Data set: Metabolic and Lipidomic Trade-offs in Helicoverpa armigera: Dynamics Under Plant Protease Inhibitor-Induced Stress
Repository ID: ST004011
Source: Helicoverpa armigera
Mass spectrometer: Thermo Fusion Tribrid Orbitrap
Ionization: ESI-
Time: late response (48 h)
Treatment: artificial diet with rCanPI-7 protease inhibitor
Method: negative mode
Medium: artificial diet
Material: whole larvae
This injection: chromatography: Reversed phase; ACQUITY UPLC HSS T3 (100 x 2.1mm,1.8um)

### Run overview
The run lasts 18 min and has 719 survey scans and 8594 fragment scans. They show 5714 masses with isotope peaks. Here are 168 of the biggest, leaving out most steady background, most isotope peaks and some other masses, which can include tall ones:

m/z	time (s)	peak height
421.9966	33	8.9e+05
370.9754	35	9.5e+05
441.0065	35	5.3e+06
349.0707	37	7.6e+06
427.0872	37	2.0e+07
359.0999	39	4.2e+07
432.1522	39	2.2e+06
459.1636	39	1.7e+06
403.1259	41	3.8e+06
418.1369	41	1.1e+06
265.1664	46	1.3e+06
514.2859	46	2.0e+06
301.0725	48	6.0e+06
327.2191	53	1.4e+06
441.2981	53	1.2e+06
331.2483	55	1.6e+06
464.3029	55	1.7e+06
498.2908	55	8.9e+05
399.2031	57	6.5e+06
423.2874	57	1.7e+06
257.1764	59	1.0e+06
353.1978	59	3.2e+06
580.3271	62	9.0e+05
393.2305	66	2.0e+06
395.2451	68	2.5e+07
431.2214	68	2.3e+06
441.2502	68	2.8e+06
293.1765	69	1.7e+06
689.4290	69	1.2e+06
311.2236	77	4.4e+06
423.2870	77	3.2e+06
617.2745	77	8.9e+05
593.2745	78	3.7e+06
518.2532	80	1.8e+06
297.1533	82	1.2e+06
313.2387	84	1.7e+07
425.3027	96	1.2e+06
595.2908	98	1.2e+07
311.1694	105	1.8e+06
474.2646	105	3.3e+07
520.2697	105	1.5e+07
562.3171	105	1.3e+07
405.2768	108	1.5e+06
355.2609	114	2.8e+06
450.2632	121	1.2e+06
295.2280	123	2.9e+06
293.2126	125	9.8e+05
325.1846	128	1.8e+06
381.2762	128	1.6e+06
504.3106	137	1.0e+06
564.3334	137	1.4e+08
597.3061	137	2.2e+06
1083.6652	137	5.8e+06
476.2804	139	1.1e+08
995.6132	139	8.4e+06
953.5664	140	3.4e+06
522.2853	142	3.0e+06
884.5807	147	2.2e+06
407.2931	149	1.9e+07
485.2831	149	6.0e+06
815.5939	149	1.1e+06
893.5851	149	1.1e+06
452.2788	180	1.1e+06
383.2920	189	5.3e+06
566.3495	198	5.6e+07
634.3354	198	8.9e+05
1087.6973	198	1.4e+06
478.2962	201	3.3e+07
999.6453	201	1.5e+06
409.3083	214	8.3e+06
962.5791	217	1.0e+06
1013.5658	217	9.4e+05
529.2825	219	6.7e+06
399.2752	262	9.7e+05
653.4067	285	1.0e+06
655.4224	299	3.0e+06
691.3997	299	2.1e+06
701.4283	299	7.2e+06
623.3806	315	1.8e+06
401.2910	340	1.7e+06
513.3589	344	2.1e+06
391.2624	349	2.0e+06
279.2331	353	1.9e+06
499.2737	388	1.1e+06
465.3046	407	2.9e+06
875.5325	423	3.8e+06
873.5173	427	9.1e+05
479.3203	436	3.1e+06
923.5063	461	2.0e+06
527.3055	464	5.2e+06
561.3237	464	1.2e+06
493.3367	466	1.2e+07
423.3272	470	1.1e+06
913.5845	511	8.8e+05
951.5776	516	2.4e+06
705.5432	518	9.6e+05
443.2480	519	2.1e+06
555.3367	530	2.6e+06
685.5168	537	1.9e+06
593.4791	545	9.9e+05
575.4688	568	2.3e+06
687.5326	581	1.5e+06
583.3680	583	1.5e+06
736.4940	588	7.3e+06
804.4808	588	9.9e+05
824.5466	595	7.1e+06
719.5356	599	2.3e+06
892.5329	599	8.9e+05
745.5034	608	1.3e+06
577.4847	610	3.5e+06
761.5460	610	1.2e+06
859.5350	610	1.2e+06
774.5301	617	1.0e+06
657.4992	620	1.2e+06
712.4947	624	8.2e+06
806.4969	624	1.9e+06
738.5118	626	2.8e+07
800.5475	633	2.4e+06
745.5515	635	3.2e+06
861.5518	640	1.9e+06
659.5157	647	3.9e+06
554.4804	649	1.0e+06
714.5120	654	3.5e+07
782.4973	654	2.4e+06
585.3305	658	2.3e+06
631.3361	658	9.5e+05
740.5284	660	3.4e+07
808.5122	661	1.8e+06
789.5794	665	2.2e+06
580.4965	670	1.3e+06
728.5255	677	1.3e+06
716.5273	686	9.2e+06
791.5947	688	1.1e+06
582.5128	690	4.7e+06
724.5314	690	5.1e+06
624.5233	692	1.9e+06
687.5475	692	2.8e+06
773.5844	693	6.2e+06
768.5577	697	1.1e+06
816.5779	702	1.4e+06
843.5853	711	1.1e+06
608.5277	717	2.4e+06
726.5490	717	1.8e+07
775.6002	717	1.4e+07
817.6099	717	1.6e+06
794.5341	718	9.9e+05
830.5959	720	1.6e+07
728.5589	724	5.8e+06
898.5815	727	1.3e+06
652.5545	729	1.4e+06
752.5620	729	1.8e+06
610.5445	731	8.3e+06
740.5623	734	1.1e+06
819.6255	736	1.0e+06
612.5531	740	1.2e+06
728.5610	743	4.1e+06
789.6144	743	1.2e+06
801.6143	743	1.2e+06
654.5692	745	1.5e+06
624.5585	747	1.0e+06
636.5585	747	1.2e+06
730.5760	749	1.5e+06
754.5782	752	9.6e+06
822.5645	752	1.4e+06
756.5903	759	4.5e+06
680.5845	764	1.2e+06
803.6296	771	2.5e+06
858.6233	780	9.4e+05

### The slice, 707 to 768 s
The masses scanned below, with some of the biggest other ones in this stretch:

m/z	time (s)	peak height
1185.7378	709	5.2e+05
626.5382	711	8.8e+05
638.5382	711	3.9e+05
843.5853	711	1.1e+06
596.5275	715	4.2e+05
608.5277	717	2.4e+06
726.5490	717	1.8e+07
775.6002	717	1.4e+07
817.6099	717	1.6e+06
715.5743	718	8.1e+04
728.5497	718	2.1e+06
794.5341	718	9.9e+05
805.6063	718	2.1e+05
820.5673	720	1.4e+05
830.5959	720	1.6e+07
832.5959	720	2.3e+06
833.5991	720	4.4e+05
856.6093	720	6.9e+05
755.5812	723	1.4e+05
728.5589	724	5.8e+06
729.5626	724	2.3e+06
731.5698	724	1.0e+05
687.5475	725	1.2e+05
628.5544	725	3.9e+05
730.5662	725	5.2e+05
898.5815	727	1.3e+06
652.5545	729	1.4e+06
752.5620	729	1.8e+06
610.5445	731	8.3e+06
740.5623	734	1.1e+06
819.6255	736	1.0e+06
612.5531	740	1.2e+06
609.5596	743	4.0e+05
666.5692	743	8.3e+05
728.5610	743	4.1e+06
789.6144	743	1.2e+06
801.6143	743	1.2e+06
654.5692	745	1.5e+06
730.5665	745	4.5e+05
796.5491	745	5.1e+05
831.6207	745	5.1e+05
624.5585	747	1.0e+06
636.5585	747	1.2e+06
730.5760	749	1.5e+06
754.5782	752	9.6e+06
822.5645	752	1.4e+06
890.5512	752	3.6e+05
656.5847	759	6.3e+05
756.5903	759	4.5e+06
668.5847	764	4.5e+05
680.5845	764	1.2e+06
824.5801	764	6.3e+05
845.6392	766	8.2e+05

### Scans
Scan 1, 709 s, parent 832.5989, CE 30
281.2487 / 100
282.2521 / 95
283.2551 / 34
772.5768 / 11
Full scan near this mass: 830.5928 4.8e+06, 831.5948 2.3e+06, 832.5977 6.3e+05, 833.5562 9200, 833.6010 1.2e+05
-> Likely formula C44H84NO8P ([M+HCOO]-, ion C45H85NO10P-). Likely class: Glycerophospholipids. What was isolated is the M+2 isotope of that ion.

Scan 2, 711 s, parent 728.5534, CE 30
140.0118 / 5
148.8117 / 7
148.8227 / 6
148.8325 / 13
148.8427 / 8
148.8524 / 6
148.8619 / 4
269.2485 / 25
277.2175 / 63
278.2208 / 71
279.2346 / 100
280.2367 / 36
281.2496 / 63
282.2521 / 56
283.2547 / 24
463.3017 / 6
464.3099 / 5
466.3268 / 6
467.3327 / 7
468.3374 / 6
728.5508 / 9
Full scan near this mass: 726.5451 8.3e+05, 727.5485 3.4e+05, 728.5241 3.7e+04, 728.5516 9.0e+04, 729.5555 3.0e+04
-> Probably PE O-36:3, C41H78NO7P, as [M-H]-. What was isolated is the M+2 isotope of that ion.

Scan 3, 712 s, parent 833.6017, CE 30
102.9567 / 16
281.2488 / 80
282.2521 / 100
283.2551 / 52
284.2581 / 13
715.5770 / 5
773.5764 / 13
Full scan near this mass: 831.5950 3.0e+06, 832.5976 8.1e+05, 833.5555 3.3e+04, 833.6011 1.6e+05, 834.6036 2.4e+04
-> Ion formula C44H86N2O10P-; adduct and structure open. This ion alone may not settle the call.

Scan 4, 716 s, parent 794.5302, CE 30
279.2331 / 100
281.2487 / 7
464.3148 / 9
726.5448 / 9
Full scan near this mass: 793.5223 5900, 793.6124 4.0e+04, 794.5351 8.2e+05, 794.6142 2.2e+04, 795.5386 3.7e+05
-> Probably PE O-36:3, C41H78NO7P, as [M-H+HCOONa]-. This ion alone may not settle the call.
Peak assignments: 279.2331: C18H31O2-; 281.2487: C18H33O2-

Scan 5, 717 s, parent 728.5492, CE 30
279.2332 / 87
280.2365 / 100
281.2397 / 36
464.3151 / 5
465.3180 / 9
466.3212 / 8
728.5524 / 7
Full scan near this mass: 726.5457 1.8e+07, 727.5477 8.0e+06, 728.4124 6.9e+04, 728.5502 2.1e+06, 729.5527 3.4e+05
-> Ion formula C41H77NO7P-; adduct and structure open. Likely class: Glycerophospholipids. What was isolated is the M+2 isotope of that ion.

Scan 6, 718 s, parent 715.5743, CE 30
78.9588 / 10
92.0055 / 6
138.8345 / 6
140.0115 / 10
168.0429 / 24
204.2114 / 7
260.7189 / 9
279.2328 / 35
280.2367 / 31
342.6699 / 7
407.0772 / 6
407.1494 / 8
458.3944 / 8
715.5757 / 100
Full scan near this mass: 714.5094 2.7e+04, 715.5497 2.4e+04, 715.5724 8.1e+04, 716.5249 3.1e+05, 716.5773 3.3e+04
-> Tentative composition C40H80N2O6P-. A better scan would help confirm this.

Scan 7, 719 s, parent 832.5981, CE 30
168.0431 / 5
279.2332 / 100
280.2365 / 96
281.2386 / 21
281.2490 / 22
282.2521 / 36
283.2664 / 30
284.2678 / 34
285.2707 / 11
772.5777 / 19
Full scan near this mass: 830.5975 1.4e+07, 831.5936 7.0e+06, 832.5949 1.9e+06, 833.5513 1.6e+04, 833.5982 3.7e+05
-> Ion formula C45H85NO10P-; adduct and structure open. What was isolated is the M+2 isotope of that ion.

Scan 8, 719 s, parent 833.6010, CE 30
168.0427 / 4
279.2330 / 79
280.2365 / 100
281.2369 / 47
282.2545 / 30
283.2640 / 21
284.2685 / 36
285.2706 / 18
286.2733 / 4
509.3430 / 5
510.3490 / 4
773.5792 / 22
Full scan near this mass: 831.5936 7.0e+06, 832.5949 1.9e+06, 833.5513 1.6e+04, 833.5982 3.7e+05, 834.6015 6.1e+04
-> Tentative composition C44H86N2O10P-. This ion alone may not settle the call.
Peak assignments: 168.0427: C4H11NO4P-; 279.2330: C18H31O2-; 283.2640: C18H35O2-; 773.5792: C42H82N2O8P- (loss of C2H4O2)

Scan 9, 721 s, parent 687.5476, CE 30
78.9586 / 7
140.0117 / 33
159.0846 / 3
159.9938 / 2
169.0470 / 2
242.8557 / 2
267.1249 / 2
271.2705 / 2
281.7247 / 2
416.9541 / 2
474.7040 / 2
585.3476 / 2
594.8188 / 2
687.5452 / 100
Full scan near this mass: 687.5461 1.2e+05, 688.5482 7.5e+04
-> Likely formula C38H77N2O6P ([M-H]-, ion C38H76N2O6P-). Likely class: Organic phosphoric acids and derivatives. A better scan would help confirm this.
Peak assignments: 78.9586: O3P-; 140.0117: C2H7NO4P-; 687.5452: C38H76N2O6P- (precursor)

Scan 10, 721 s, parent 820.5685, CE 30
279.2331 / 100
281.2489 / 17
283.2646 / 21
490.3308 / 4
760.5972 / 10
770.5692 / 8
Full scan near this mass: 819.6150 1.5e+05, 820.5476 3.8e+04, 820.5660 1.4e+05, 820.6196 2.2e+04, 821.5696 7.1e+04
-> Tentatively the lipid PC 36:2 (C44H84NO8P, [M+Cl]-).
Peak assignments: 279.2331: C18H31O2-; 281.2489: C18H33O2-; 283.2646: C18H35O2-

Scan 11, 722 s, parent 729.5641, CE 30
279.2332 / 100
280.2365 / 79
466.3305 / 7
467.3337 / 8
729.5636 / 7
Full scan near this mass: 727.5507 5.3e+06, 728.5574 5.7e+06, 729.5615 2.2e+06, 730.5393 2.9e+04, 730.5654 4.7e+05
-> Probably PE O-36:2, C41H80NO7P, as [M-H]-. What was isolated is the M+1 isotope of that ion.

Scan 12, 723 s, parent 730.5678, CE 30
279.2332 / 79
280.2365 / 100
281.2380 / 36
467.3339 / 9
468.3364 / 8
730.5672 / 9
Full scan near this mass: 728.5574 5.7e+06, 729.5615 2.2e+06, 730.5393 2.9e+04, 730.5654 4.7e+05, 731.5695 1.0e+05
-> Tentative composition C41H79NO7P-. What was isolated is the M+2 isotope of that ion.

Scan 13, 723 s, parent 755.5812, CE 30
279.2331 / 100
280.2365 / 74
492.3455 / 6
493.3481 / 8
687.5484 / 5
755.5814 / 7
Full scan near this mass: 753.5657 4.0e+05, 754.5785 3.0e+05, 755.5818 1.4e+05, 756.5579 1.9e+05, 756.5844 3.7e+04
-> Tentatively the lipid PE O-38:3 (C43H82NO7P, [M-H]-). What was isolated is the M+1 isotope of that ion.

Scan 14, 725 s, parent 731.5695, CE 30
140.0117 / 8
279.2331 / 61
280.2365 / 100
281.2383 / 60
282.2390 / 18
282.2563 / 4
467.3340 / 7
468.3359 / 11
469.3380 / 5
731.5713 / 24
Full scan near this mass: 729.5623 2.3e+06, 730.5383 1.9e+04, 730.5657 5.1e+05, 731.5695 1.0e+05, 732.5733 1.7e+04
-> Tentative composition C40H80N2O7P-. A better scan would help confirm this.

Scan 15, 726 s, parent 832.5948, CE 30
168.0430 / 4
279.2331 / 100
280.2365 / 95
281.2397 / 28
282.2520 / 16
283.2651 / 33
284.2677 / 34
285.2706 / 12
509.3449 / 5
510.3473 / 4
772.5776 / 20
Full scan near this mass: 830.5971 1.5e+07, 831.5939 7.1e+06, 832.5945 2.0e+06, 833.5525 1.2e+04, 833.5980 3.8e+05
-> Tentative composition C45H85NO10P-. What was isolated is the M+2 isotope of that ion.

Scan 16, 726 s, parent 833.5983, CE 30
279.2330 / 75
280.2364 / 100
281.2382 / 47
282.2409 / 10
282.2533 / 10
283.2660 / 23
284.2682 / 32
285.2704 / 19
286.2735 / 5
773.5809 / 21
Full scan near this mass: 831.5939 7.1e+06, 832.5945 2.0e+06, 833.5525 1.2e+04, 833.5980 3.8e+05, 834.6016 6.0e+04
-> Tentative composition C44H86N2O10P-. This ion alone may not settle the call.
Peak assignments: 279.2330: C18H31O2-; 283.2660: C18H35O2-; 773.5809: C42H82N2O8P- (loss of C2H4O2)

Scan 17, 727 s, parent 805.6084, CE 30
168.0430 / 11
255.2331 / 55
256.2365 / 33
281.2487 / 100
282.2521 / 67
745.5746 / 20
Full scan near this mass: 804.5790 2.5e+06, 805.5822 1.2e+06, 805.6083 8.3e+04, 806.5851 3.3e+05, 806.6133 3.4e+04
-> Tentative composition C43H86N2O9P-. This ion alone may not settle the call. The spectrum may be mixed.
Peak assignments: 168.0430: C4H11NO4P-; 255.2331: C16H31O2-; 281.2487: C18H33O2-; 745.5746: C42H82O8P- (loss of CH4N2O)

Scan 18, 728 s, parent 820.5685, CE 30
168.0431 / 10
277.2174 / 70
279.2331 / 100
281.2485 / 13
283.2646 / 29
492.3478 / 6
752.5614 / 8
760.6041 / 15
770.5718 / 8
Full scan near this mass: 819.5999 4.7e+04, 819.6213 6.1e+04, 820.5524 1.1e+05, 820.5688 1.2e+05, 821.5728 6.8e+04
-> Tentatively the lipid PC 36:2 (C44H84NO8P, [M+Cl]-). The spectrum may be mixed.
Peak assignments: 277.2174: C18H29O2-; 279.2331: C18H31O2-; 281.2485: C18H33O2-; 283.2646: C18H35O2-

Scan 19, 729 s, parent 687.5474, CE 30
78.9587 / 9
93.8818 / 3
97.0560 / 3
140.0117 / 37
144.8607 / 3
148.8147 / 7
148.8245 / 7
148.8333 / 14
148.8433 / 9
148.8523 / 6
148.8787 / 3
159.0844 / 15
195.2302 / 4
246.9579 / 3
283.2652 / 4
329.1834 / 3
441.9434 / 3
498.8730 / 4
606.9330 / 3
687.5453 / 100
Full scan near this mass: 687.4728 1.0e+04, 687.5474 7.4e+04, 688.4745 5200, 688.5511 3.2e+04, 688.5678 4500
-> Likely formula C38H77N2O6P ([M-H]-, ion C38H76N2O6P-).

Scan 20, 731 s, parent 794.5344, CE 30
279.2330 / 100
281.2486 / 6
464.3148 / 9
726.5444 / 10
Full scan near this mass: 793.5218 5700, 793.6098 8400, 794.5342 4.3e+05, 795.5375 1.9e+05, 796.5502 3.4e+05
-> Tentative composition C42H78NNaO9P-. This ion alone may not settle the call.
Peak assignments: 279.2330: C18H31O2-; 281.2486: C18H33O2-

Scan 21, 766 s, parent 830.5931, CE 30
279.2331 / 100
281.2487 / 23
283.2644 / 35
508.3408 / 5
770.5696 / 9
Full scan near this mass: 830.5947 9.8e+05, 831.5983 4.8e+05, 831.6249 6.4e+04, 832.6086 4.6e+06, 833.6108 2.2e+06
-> This mass peaks at the same time as that of scan 10, and the two masses fit one molecule, C44H84NO8P, as [M+Cl]- there and [M+HCOO]- here. Fragments are those of a phosphatidylcholine. Mass fits PC 36:2, C44H84NO8P, as [M+HCOO]-.
Peak assignments: 279.2331: C18H31O2-; 281.2487: C18H33O2-; 283.2644: C18H35O2-; 508.3408: C25H51NO7P-; 770.5696: C43H81NO8P- (loss of C2H4O2)

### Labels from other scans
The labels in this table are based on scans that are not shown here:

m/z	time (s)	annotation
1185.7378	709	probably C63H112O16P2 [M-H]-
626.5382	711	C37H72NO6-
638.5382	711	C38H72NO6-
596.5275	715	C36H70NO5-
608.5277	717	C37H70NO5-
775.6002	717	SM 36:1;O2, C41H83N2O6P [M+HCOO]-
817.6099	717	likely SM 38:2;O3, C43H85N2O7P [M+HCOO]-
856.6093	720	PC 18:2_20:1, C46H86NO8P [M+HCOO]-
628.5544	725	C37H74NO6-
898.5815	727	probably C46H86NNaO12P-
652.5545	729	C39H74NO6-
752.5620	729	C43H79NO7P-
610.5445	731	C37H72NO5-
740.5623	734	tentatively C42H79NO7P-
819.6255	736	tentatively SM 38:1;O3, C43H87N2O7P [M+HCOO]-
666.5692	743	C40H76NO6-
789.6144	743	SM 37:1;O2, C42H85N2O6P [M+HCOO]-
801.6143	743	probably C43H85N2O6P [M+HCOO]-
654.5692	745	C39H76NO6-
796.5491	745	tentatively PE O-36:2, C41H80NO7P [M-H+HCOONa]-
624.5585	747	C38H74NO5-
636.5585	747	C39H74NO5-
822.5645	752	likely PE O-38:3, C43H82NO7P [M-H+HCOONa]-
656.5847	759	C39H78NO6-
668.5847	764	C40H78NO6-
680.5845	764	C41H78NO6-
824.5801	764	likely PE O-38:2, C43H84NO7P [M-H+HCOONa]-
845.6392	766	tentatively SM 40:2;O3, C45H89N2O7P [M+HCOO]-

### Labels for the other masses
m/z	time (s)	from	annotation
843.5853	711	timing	probably [M+HCOO+HCOONa]- of the molecule that gives 775.6002 (SM 36:1;O2)
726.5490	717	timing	probably [M-H]- of the molecule that gives 794.5341 (likely PE O-36:3)
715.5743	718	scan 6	tentatively C40H80N2O6P-
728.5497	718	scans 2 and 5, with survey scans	probably an isotope peak of 726.5490
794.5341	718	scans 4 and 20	likely PE O-36:3, C41H78NO7P [M-H+HCOONa]-
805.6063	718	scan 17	tentatively C43H86N2O9P- (the spectrum may be mixed)
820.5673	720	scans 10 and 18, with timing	probably [M+Cl]- of the molecule that gives 830.5959 (PC 36:2)
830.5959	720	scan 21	PC 36:2, C44H84NO8P [M+HCOO]-
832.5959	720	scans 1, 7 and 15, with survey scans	probably an isotope peak of 830.5959
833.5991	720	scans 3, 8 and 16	probably C44H86N2O10P-
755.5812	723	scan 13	perhaps an isotope peak of C43H81NO7P-
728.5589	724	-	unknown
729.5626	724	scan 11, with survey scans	probably an isotope peak of 728.5589
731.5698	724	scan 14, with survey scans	probably an isotope peak of 728.5589, and not the ion that its scan alone suggests
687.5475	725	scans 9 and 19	probably C38H77N2O6P [M-H]-
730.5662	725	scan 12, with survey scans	probably an isotope peak of 728.5589
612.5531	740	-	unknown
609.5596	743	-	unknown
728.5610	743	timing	probably [M-H]- of the molecule that gives 796.5491 (tentatively PE O-36:2)
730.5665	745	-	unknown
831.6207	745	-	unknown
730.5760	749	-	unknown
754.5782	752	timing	probably [M-H]- of the molecule that gives 822.5645 (likely PE O-38:3)
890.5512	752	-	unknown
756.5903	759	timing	probably [M-H]- of the molecule that gives 824.5801 (likely PE O-38:2)

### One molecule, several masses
- At 717 s, 2 masses probably come from one molecule, SM 36:1;O2 (C41H83N2O6P): 775.6002 [M+HCOO]- and 843.5853 [M+HCOO+HCOONa]-.
- At 718 s, 2 masses probably come from one molecule, likely PE O-36:3 (C41H78NO7P): 794.5341 [M-H+HCOONa]- and 726.5490 [M-H]-.
- At 720 s, 2 masses probably come from one molecule, PC 36:2 (C44H84NO8P): 830.5959 [M+HCOO]- and 820.5673 [M+Cl]-.
- At 745 s, 2 masses probably come from one molecule, tentatively PE O-36:2 (C41H80NO7P): 796.5491 [M-H+HCOONa]- and 728.5610 [M-H]-.
- At 752 s, 2 masses probably come from one molecule, likely PE O-38:3 (C43H82NO7P): 822.5645 [M-H+HCOONa]- and 754.5782 [M-H]-.
- At 764 s, 2 masses probably come from one molecule, likely PE O-38:2 (C43H84NO7P): 824.5801 [M-H+HCOONa]- and 756.5903 [M-H]-.